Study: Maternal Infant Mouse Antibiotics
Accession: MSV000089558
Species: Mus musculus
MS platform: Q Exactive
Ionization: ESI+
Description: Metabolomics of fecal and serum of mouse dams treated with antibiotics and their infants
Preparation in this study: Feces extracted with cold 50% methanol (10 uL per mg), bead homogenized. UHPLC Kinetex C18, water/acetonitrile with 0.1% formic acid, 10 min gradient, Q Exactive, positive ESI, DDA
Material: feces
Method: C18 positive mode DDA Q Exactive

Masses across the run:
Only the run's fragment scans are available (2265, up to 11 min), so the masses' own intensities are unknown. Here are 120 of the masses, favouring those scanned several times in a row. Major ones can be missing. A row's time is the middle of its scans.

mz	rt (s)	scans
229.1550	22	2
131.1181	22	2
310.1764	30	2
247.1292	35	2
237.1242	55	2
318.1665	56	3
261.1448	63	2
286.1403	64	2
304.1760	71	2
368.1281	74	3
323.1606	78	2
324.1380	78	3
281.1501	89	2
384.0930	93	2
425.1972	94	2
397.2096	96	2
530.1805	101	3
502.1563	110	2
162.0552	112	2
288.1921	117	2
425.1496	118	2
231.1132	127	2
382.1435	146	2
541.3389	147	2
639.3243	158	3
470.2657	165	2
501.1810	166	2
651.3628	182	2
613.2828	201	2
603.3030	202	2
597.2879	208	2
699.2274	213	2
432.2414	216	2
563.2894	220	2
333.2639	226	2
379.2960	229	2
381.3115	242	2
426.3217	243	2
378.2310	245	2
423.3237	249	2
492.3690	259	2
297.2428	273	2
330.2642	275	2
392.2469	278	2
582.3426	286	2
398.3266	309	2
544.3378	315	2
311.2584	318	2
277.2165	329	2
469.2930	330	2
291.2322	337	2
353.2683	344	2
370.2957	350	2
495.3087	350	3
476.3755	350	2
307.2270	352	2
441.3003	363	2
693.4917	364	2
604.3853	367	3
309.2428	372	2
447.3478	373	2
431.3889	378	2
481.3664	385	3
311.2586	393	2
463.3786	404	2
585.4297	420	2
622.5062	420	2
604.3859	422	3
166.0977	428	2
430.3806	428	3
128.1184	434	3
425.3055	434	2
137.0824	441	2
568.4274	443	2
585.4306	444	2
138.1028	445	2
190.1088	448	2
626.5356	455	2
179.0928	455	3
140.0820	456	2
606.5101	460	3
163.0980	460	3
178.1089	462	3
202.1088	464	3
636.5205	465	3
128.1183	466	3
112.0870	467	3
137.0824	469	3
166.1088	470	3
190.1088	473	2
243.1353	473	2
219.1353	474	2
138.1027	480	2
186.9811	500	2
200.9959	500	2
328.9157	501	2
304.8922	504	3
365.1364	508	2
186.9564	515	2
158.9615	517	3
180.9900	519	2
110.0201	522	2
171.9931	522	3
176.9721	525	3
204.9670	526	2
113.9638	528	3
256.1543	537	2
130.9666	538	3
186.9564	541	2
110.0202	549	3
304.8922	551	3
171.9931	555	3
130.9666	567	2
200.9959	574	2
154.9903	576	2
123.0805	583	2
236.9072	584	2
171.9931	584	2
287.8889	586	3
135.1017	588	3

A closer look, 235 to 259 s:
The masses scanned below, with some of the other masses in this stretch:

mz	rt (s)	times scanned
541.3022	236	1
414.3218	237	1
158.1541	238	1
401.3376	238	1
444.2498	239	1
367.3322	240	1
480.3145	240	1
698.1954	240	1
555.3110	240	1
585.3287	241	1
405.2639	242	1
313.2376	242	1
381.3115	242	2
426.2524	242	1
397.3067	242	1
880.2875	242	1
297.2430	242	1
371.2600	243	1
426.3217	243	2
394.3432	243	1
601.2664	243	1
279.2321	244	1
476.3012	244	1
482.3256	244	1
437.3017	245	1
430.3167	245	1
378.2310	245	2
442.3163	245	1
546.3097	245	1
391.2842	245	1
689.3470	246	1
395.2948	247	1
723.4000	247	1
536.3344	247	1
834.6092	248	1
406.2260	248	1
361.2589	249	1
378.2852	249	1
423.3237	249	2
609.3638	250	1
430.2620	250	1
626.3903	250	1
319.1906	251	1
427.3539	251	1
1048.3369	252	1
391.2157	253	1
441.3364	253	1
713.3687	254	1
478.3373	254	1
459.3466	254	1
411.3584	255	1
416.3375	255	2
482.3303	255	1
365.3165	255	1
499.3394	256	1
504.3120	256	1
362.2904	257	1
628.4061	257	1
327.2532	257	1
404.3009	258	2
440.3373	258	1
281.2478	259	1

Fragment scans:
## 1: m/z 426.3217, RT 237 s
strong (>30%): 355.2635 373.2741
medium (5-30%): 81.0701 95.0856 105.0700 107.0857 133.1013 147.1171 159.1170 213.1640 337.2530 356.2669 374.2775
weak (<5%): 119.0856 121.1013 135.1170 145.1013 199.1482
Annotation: Putatively cholic acid (C24H40O5, [M+NH4]+): C12CC(O)C3(C)C(C(C)CCC(=O)O)CCC3C1C(O)CC1CC(O)CCC12C.
Annotated peaks:
  373.2741 = C24H37O3+ loss of 2 H2O + NH3
  355.2635 = C24H35O2+
  337.2530 = C24H33O+
  213.1640 = C16H21+
  199.1482 = C15H19+
  159.1170 = C12H15+
  147.1171 = C11H15+
  145.1013 = C11H13+
  135.1170 = C10H15+
  133.1013 = C10H13+
  121.1013 = C9H13+
  119.0856 = C9H11+
  107.0857 = C8H11+
  105.0700 = C8H9+
  95.0856 = C7H11+
  81.0701 = C6H9+

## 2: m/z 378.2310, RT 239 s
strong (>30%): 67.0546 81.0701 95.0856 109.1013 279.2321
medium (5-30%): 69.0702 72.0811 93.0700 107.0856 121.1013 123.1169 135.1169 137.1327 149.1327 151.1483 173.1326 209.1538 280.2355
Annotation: Ion C18H36NO5S+, likely [M+NH4]+ of C18H32O5S; structure open. Confidence 0.81.
Annotated peaks:
  279.2321 = C18H31O2+
  209.1538 = C13H21O2+
  173.1326 = C13H17+
  151.1483 = C11H19+
  149.1327 = C11H17+
  137.1327 = C10H17+
  135.1169 = C10H15+
  123.1169 = C9H15+
  121.1013 = C9H13+
  109.1013 = C8H13+
  107.0856 = C8H11+
  95.0856 = C7H11+
  93.0700 = C7H9+
  81.0701 = C6H9+
  69.0702 = C5H9+
  67.0546 = C5H7+

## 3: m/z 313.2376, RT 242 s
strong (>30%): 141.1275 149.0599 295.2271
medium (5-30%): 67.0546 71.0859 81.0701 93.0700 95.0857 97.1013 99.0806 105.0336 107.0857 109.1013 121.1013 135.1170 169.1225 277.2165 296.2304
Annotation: Ion C18H33O4+, likely [M+H]+ of C18H32O4; structure open. Confidence 0.80.
Annotated peaks:
  295.2271 = C18H31O3+ loss of H2O
  277.2165 = C18H29O2+ loss of 2 H2O
  169.1225 = C10H17O2+
  149.0599 = C9H9O2+
  141.1275 = C9H17O+
  135.1170 = C10H15+
  121.1013 = C9H13+
  109.1013 = C8H13+
  107.0857 = C8H11+
  105.0336 = C7H5O+
  99.0806 = C6H11O+
  97.1013 = C7H13+
  95.0857 = C7H11+
  93.0700 = C7H9+
  81.0701 = C6H9+
  71.0859 = C5H11+
  67.0546 = C5H7+

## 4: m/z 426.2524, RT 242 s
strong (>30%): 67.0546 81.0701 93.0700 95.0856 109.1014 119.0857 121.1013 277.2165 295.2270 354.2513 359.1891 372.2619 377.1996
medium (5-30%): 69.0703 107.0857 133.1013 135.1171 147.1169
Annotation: Best ion formula, uncertain: C19H40NO7S+. Confidence 0.76.
Annotated peaks:
  377.1996 = C18H33O6S+
  359.1891 = C18H31O5S+
  295.2270 = C18H31O3+
  277.2165 = C18H29O2+
  147.1169 = C11H15+
  135.1171 = C10H15+
  133.1013 = C10H13+
  121.1013 = C9H13+
  119.0857 = C9H11+
  109.1014 = C8H13+
  107.0857 = C8H11+
  95.0856 = C7H11+
  93.0700 = C7H9+
  81.0701 = C6H9+
  69.0703 = C5H9+
  67.0546 = C5H7+

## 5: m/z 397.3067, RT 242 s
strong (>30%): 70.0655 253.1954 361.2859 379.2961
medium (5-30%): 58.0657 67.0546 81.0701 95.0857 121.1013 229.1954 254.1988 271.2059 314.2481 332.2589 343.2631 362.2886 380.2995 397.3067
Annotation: Ion C22H41N2O4+, likely [M+H]+ of C22H40N2O4; structure open. Confidence 0.71.
Annotated peaks:
  397.3067 = C22H41N2O4+ precursor
  379.2961 = C22H39N2O3+ loss of H2O
  361.2859 = C22H37N2O2+ loss of 2 H2O
  332.2589 = C21H34NO2+
  314.2481 = C21H32NO+
  271.2059 = C19H27O+
  253.1954 = C19H25+
  121.1013 = C9H13+
  95.0857 = C7H11+
  81.0701 = C6H9+
  70.0655 = C4H8N+
  67.0546 = C5H7+
  58.0657 = C3H8N+

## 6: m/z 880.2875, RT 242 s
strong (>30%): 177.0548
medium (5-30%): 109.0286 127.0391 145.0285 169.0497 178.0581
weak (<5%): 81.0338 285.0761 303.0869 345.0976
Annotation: [M+NH4]+ of C40H46O21; a weak lead is COc1cc(C=CC(=O)OCC2OC(COC(C)=O)(OC3OC(COC(C)=O)C(O)C(OC(C)=O)C3OC(C)=O)C(OC(=O)C=Cc3ccc(O)c(OC)c3)C2O)ccc1O or something close to it. Confidence 0.53.
Annotated peaks:
  177.0548 = C10H9O3+
  169.0497 = C8H9O4+
  145.0285 = C9H5O2+
  127.0391 = C6H7O3+
  109.0286 = C6H5O2+

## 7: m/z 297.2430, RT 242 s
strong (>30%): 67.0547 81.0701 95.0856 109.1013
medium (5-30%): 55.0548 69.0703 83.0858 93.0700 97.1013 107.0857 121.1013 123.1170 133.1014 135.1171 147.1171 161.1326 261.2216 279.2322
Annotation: Tentatively the lipid FA 18:1;O2 (C18H34O4, [M+H-H2O]+). Confidence 0.55.
Annotated peaks:
  279.2322 = C18H31O2+ loss of H2O
  261.2216 = C18H29O+ loss of 2 H2O
  161.1326 = C12H17+
  147.1171 = C11H15+
  135.1171 = C10H15+
  133.1014 = C10H13+
  123.1170 = C9H15+
  121.1013 = C9H13+
  109.1013 = C8H13+
  107.0857 = C8H11+
  97.1013 = C7H13+
  95.0856 = C7H11+
  93.0700 = C7H9+
  83.0858 = C6H11+
  81.0701 = C6H9+
  69.0703 = C5H9+
  67.0547 = C5H7+
  55.0548 = C4H7+

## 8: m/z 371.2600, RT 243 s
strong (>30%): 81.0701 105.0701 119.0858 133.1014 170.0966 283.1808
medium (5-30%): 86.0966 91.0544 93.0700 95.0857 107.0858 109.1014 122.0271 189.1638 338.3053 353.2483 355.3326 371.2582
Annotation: Small ions: 170.0966 C12H12N+, 133.1014 C10H13+, 119.0858 C9H11+, 109.1014 C8H13+, 107.0858 C8H11+, 105.0701 C8H9+, 95.0857 C7H11+, 93.0700 C7H9+, 91.0544 C7H7+, 86.0966 C5H12N+, 81.0701 C6H9+. No formula scored well. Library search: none.

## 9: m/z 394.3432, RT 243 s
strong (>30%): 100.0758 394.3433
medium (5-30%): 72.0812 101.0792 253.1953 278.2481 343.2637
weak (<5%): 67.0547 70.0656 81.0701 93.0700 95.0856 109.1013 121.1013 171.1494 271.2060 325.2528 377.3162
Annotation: Best ion formula, uncertain: C23H44N3O2+. Confidence 0.64.
Structure candidates for C23H43N3O2 [M+H]+, most likely first:
  CCCCCC=CCC=CCCCC(=O)NCCCCNCCCNC(C)=O (in silico): 12%
  none of these: 88%
Annotated peaks:
  394.3433 = C23H44N3O2+ precursor
  377.3162 = C23H41N2O2+ loss of NH3
  278.2481 = C18H32NO+
  100.0758 = C5H10NO+
  81.0701 = C6H9+
  72.0812 = C4H10N+

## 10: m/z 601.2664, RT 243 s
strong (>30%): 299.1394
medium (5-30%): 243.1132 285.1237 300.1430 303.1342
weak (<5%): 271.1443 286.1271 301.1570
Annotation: Composition C33H37N4O7+; not identified further. Confidence 0.95. Class: Tetrapyrroles and derivatives.
Annotated peaks:
  303.1342 = C16H19N2O4+
  299.1394 = C17H19N2O3+
  285.1237 = C16H17N2O3+
  271.1443 = C16H19N2O2+
  243.1132 = C14H15N2O2+

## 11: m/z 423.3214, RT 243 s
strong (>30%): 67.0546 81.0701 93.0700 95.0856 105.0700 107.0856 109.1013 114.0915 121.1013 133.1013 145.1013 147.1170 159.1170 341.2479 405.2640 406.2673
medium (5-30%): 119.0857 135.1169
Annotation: Ion C24H43N2O4+, likely [M+H]+ of C24H42N2O4; structure open. This scan alone may not settle the call. Confidence 0.82.
Annotated peaks:
  341.2479 = C23H33O2+
  159.1170 = C12H15+
  147.1170 = C11H15+
  145.1013 = C11H13+
  135.1169 = C10H15+
  133.1013 = C10H13+
  121.1013 = C9H13+
  119.0857 = C9H11+
  114.0915 = C6H12NO+
  109.1013 = C8H13+
  107.0856 = C8H11+
  105.0700 = C8H9+
  95.0856 = C7H11+
  93.0700 = C7H9+
  81.0701 = C6H9+
  67.0546 = C5H7+

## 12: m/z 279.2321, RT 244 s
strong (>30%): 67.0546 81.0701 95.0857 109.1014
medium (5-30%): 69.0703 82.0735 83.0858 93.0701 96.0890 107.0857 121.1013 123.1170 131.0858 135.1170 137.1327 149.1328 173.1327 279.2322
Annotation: Composition C18H31O2+; not identified further. Confidence 1.00. Class: Fatty Acyls.
Annotated peaks:
  279.2322 = C18H31O2+ precursor
  149.1328 = C11H17+
  137.1327 = C10H17+
  135.1170 = C10H15+
  131.0858 = C10H11+
  123.1170 = C9H15+
  121.1013 = C9H13+
  109.1014 = C8H13+
  107.0857 = C8H11+
  95.0857 = C7H11+
  93.0701 = C7H9+
  83.0858 = C6H11+
  81.0701 = C6H9+
  69.0703 = C5H9+
  67.0546 = C5H7+

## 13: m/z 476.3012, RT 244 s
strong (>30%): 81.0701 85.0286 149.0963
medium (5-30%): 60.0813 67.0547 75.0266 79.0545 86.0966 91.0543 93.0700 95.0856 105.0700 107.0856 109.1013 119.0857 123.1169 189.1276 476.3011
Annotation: Tentatively the lipid CAR 20:6;O2 (C27H41NO6, [M+H]+). Confidence 0.67.
Annotated peaks:
  476.3011 = C27H42NO6+ precursor
  189.1276 = C13H17O+
  149.0963 = C10H13O+
  123.1169 = C9H15+
  119.0857 = C9H11+
  109.1013 = C8H13+
  107.0856 = C8H11+
  105.0700 = C8H9+
  95.0856 = C7H11+
  93.0700 = C7H9+
  91.0543 = C7H7+
  86.0966 = C5H12N+
  85.0286 = C4H5O2+
  81.0701 = C6H9+
  79.0545 = C6H7+
  67.0547 = C5H7+
  60.0813 = C3H10N+

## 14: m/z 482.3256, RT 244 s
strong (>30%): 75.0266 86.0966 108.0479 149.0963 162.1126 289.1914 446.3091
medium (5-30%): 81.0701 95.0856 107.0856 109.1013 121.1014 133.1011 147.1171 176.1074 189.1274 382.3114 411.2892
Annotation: Small ions: 162.1126 C7H16NO3+, 149.0963 C10H13O+, 147.1171 C11H15+, 133.1011 C10H13+, 121.1014 C9H13+, 109.1013 C8H13+, 107.0856 C8H11+, 95.0856 C7H11+, 86.0966 C5H12N+, 81.0701 C6H9+. No formula scored well. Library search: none.

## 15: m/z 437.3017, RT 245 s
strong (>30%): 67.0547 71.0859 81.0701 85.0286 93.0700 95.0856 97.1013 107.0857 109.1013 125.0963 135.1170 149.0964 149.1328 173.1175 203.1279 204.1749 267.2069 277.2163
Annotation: Composition C24H41N2O5+; not identified further. This ion alone may not settle the call. Confidence 0.90.
Annotated peaks:
  277.2163 = C18H29O2+
  267.2069 = C15H27N2O2+
  204.1749 = C14H22N+
  203.1279 = C10H19O4+
  173.1175 = C9H17O3+
  149.1328 = C11H17+
  149.0964 = C10H13O+
  135.1170 = C10H15+
  125.0963 = C8H13O+
  109.1013 = C8H13+
  107.0857 = C8H11+
  97.1013 = C7H13+
  95.0856 = C7H11+
  93.0700 = C7H9+
  85.0286 = C4H5O2+
  81.0701 = C6H9+
  71.0859 = C5H11+
  67.0547 = C5H7+

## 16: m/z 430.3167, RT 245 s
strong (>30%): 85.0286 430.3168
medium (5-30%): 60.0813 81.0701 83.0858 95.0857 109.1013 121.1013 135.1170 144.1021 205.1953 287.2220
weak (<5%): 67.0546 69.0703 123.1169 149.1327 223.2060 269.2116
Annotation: Level 3: CAR 16:1;O2 | C23H43NO6 | [M+H]+.
Annotated peaks:
  430.3168 = C23H44NO6+ precursor
  287.2220 = C16H31O4+
  269.2116 = C16H29O3+
  223.2060 = C15H27O+
  205.1953 = C15H25+
  149.1327 = C11H17+
  144.1021 = C7H14NO2+
  135.1170 = C10H15+
  123.1169 = C9H15+
  121.1013 = C9H13+
  109.1013 = C8H13+
  95.0857 = C7H11+
  85.0286 = C4H5O2+
  83.0858 = C6H11+
  81.0701 = C6H9+
  69.0703 = C5H9+
  67.0546 = C5H7+
  60.0813 = C3H10N+

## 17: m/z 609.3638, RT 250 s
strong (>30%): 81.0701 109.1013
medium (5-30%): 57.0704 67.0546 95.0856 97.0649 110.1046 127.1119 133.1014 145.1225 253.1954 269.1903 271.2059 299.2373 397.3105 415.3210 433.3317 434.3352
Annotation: Composition C33H53O10+; not identified further. Confidence 0.95. Class: Steroids and steroid derivatives.
Annotated peaks:
  433.3317 = C27H45O4+
  415.3210 = C27H43O3+
  397.3105 = C27H41O2+
  299.2373 = C21H31O+
  271.2059 = C19H27O+
  269.1903 = C19H25O+
  253.1954 = C19H25+
  145.1225 = C8H17O2+
  133.1014 = C10H13+
  127.1119 = C8H15O+
  109.1013 = C8H13+
  97.0649 = C6H9O+
  95.0856 = C7H11+
  81.0701 = C6H9+
  67.0546 = C5H7+
  57.0704 = C4H9+

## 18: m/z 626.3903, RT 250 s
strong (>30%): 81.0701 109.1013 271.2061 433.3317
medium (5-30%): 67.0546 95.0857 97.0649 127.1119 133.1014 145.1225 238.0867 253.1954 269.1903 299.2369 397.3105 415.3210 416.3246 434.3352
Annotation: Ion C33H56NO10+, likely [M+NH4]+ of C33H52O10; structure open. Confidence 0.98.
Annotated peaks:
  433.3317 = C27H45O4+
  415.3210 = C27H43O3+
  397.3105 = C27H41O2+
  299.2369 = C21H31O+
  271.2061 = C19H27O+
  269.1903 = C19H25O+
  253.1954 = C19H25+
  238.0867 = C15H12NO2+
  145.1225 = C8H17O2+
  133.1014 = C10H13+
  127.1119 = C8H15O+
  109.1013 = C8H13+
  97.0649 = C6H9O+
  95.0857 = C7H11+
  81.0701 = C6H9+
  67.0546 = C5H7+

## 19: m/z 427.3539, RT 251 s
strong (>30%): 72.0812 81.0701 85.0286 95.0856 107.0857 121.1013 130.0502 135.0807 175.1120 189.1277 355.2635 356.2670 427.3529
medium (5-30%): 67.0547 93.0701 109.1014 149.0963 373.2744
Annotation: Small ions: 149.0963 C10H13O+, 135.0807 C9H11O+, 130.0502 C5H8NO3+, 121.1013 C9H13+, 109.1014 C8H13+, 107.0857 C8H11+, 95.0856 C7H11+, 93.0701 C7H9+, 85.0286 C4H5O2+, 81.0701 C6H9+, 72.0812 C4H10N+, 67.0547 C5H7+. No formula scored well. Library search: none.

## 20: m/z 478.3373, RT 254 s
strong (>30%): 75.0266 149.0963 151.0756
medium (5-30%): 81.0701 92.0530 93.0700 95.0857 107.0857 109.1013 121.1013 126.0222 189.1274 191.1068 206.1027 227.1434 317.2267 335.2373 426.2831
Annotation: Small ions: 151.0756 C9H11O2+, 149.0963 C10H13O+, 121.1013 C9H13+, 109.1013 C8H13+, 107.0857 C8H11+, 95.0857 C7H11+, 93.0700 C7H9+, 81.0701 C6H9+. No formula scored well. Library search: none.

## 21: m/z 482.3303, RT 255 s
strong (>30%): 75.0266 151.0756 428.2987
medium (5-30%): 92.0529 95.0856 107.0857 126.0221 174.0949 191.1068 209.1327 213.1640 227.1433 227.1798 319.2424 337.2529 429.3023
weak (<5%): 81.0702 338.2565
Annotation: [M+H]+ of C27H47NO4S; a weak lead is CSCCNC(=O)CCC(C)C1CCC2C3C(O)CC4CC(O)CCC4(C)C3CC(O)C12C or something close to it. Confidence 0.52. Class: Steroids and steroid derivatives.
Structure candidates for C27H47NO4S [M+H]+, most likely first:
  CSCCNC(=O)CCC(C)C1CCC2C3C(O)CC4CC(O)CCC4(C)C3CC(O)C12C: 40%
  CSCCNC(=O)CCC(C)C1CCC2C3C(O)C(O)C4CC(O)CCC4(C)C3CCC12C: 13%
  none of these: 47%
Annotated peaks:
  428.2987 = C27H42NOS+ loss of 3 H2O
  337.2529 = C24H33O+
  319.2424 = C24H31+
  227.1798 = C17H23+
  227.1433 = C16H19O+
  213.1640 = C16H21+
  209.1327 = C16H17+
  191.1068 = C12H15O2+
  174.0949 = C8H16NOS+
  151.0756 = C9H11O2+
  126.0221 = C2H8NO3S+
  107.0857 = C8H11+
  95.0856 = C7H11+
  92.0529 = C3H10NS+
  81.0702 = C6H9+
  75.0266 = C3H7S+

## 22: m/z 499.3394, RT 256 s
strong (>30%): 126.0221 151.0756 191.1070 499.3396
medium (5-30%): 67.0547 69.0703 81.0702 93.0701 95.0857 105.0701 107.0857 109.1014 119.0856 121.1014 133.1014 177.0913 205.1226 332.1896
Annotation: Ion C29H48NaO5+, likely [M+Na]+ of C29H48O5; structure open. This ion alone may not settle the call. Confidence 0.70.
Annotated peaks:
  499.3396 = C29H48NaO5+ precursor
  205.1226 = C13H17O2+
  191.1070 = C12H15O2+
  177.0913 = C11H13O2+
  151.0756 = C9H11O2+
  133.1014 = C10H13+
  121.1014 = C9H13+
  119.0856 = C9H11+
  109.1014 = C8H13+
  107.0857 = C8H11+
  105.0701 = C8H9+
  95.0857 = C7H11+
  93.0701 = C7H9+
  81.0702 = C6H9+
  69.0703 = C5H9+
  67.0547 = C5H7+

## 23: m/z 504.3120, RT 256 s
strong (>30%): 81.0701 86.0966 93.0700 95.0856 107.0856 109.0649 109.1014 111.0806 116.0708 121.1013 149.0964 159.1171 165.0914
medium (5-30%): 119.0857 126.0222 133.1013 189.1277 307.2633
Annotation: Appears at about the same time as scan 21, and together they fit one molecule, C27H47NO4S, as [M+H]+ there and [M+Na]+ here. [M+Na]+ of C27H47NO4S; a weak lead is CSCCNC(=O)CCC(C)C1CCC2C3C(O)CC4CC(O)CCC4(C)C3CC(O)C12C or something close to it. Confidence 0.52. Class: Steroids and steroid derivatives. This ion alone may not settle the call.
Annotated peaks:
  307.2633 = C20H35O2+
  189.1277 = C13H17O+
  165.0914 = C10H13O2+
  159.1171 = C12H15+
  149.0964 = C10H13O+
  133.1013 = C10H13+
  126.0222 = C2H8NO3S+
  121.1013 = C9H13+
  119.0857 = C9H11+
  116.0708 = C5H10NO2+
  111.0806 = C7H11O+
  109.1014 = C8H13+
  109.0649 = C7H9O+
  107.0856 = C8H11+
  95.0856 = C7H11+
  93.0700 = C7H9+
  86.0966 = C5H12N+
  81.0701 = C6H9+

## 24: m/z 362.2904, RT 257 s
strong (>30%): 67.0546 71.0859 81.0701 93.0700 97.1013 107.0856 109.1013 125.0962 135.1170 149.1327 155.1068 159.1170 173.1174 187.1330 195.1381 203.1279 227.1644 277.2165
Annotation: Ion C19H40NO5+, likely [M+NH4]+ of C19H36O5; structure open. Confidence 0.98.
Annotated peaks:
  277.2165 = C18H29O2+
  203.1279 = C10H19O4+
  195.1381 = C12H19O2+
  187.1330 = C10H19O3+
  173.1174 = C9H17O3+
  159.1170 = C12H15+
  155.1068 = C9H15O2+
  149.1327 = C11H17+
  135.1170 = C10H15+
  125.0962 = C8H13O+
  109.1013 = C8H13+
  107.0856 = C8H11+
  97.1013 = C7H13+
  93.0700 = C7H9+
  81.0701 = C6H9+
  71.0859 = C5H11+
  67.0546 = C5H7+

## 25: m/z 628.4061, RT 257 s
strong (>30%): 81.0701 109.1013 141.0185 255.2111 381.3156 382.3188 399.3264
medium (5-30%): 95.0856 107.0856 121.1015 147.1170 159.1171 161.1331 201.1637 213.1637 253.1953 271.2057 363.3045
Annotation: Ion C33H58NO10+, likely [M+NH4]+ of C33H54O10; structure open. Confidence 0.95.
Annotated peaks:
  399.3264 = C27H43O2+
  271.2057 = C19H27O+
  255.2111 = C19H27+
  253.1953 = C19H25+
  213.1637 = C16H21+
  201.1637 = C15H21+
  161.1331 = C12H17+
  159.1171 = C12H15+
  147.1170 = C11H15+
  141.0185 = C6H5O4+
  121.1015 = C9H13+
  109.1013 = C8H13+
  107.0856 = C8H11+
  95.0856 = C7H11+
  81.0701 = C6H9+

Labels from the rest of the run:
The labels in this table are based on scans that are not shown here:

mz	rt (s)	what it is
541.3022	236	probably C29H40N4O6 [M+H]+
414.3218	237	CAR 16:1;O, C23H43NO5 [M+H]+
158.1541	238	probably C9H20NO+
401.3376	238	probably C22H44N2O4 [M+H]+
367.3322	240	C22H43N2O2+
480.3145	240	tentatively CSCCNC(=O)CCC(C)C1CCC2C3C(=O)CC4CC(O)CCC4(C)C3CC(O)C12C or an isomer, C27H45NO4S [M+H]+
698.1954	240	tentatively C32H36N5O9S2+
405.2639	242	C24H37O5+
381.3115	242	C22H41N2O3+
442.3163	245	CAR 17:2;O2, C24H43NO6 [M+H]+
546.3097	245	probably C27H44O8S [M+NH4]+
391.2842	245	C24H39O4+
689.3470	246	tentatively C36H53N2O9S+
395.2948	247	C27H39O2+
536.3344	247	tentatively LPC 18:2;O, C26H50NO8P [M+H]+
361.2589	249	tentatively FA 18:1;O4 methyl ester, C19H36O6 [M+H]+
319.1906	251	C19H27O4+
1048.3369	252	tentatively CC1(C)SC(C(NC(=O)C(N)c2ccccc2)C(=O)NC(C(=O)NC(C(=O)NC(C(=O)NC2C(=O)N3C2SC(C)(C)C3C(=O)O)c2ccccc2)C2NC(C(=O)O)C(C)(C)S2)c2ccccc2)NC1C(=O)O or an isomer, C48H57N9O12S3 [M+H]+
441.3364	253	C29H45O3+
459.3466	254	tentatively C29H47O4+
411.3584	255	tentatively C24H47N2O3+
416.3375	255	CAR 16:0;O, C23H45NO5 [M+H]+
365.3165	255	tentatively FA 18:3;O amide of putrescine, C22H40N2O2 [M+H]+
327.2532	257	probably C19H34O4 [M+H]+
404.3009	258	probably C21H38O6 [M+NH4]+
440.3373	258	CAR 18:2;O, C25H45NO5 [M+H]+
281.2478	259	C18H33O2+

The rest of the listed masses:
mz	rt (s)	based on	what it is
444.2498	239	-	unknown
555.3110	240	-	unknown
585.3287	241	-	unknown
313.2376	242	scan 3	probably C18H32O4 [M+H]+
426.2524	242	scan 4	tentatively C19H40NO7S+
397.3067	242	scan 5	probably C22H40N2O4 [M+H]+
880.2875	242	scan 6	tentatively COc1cc(C=CC(=O)OCC2OC(COC(C)=O)(OC3OC(COC(C)=O)C(O)C(OC(C)=O)C3OC(C)=O)C(OC(=O)C=Cc3ccc(O)c(OC)c3)C2O)ccc1O or an isomer, C40H46O21 [M+NH4]+
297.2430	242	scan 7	tentatively FA 18:1;O2, C18H34O4 [M+H-H2O]+
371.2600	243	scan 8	unknown
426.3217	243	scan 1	putatively cholic acid, C24H40O5 [M+NH4]+
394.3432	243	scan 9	tentatively C23H44N3O2+
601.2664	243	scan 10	C33H37N4O7+
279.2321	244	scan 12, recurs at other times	C18H31O2+ (perhaps background, or a peak's tail)
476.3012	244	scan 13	tentatively CAR 20:6;O2, C27H41NO6 [M+H]+
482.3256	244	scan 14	unknown
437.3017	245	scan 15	probably C24H41N2O5+
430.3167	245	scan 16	CAR 16:1;O2, C23H43NO6 [M+H]+
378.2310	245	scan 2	probably C18H32O5S [M+NH4]+
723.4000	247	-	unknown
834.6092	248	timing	probably [2M+NH4]+ of the molecule that gives 426.3217 (putatively cholic acid)
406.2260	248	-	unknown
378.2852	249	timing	probably [M+NH4]+ of the molecule that gives 361.2589 (tentatively FA 18:1;O4 methyl ester)
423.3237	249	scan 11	probably C24H42N2O4 [M+H]+
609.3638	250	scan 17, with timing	probably [M+H]+ of the molecule that gives 626.3903 (C33H52O10)
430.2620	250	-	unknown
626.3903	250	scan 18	probably C33H52O10 [M+NH4]+
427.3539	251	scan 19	unknown
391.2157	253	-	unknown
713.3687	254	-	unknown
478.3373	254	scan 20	unknown
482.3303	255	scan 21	tentatively CSCCNC(=O)CCC(C)C1CCC2C3C(O)CC4CC(O)CCC4(C)C3CC(O)C12C or an isomer, C27H47NO4S [M+H]+
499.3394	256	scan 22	probably C29H48O5 [M+Na]+
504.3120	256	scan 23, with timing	probably [M+Na]+ of the molecule that gives 482.3303 (C27H47NO4S)
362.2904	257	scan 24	probably C19H36O5 [M+NH4]+
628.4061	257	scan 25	probably C33H54O10 [M+NH4]+

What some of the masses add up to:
- At 243 s, 2 masses probably come from one molecule, putatively cholic acid (C24H40O5): 426.3217 [M+NH4]+ and 834.6092 [2M+NH4]+.
- At 249 s, 2 masses probably come from one molecule, tentatively FA 18:1;O4 methyl ester (C19H36O6): 361.2589 [M+H]+ and 378.2852 [M+NH4]+.
- At 250 s, 2 masses probably come from one molecule, C33H52O10: 626.3903 [M+NH4]+ and 609.3638 [M+H]+.
- At 255 s, 2 masses probably come from one molecule, tentatively CSCCNC(=O)CCC(C)C1CCC2C3C(O)CC4CC(O)CCC4(C)C3CC(O)C12C or an isomer (C27H47NO4S): 482.3303 [M+H]+ and 504.3120 [M+Na]+.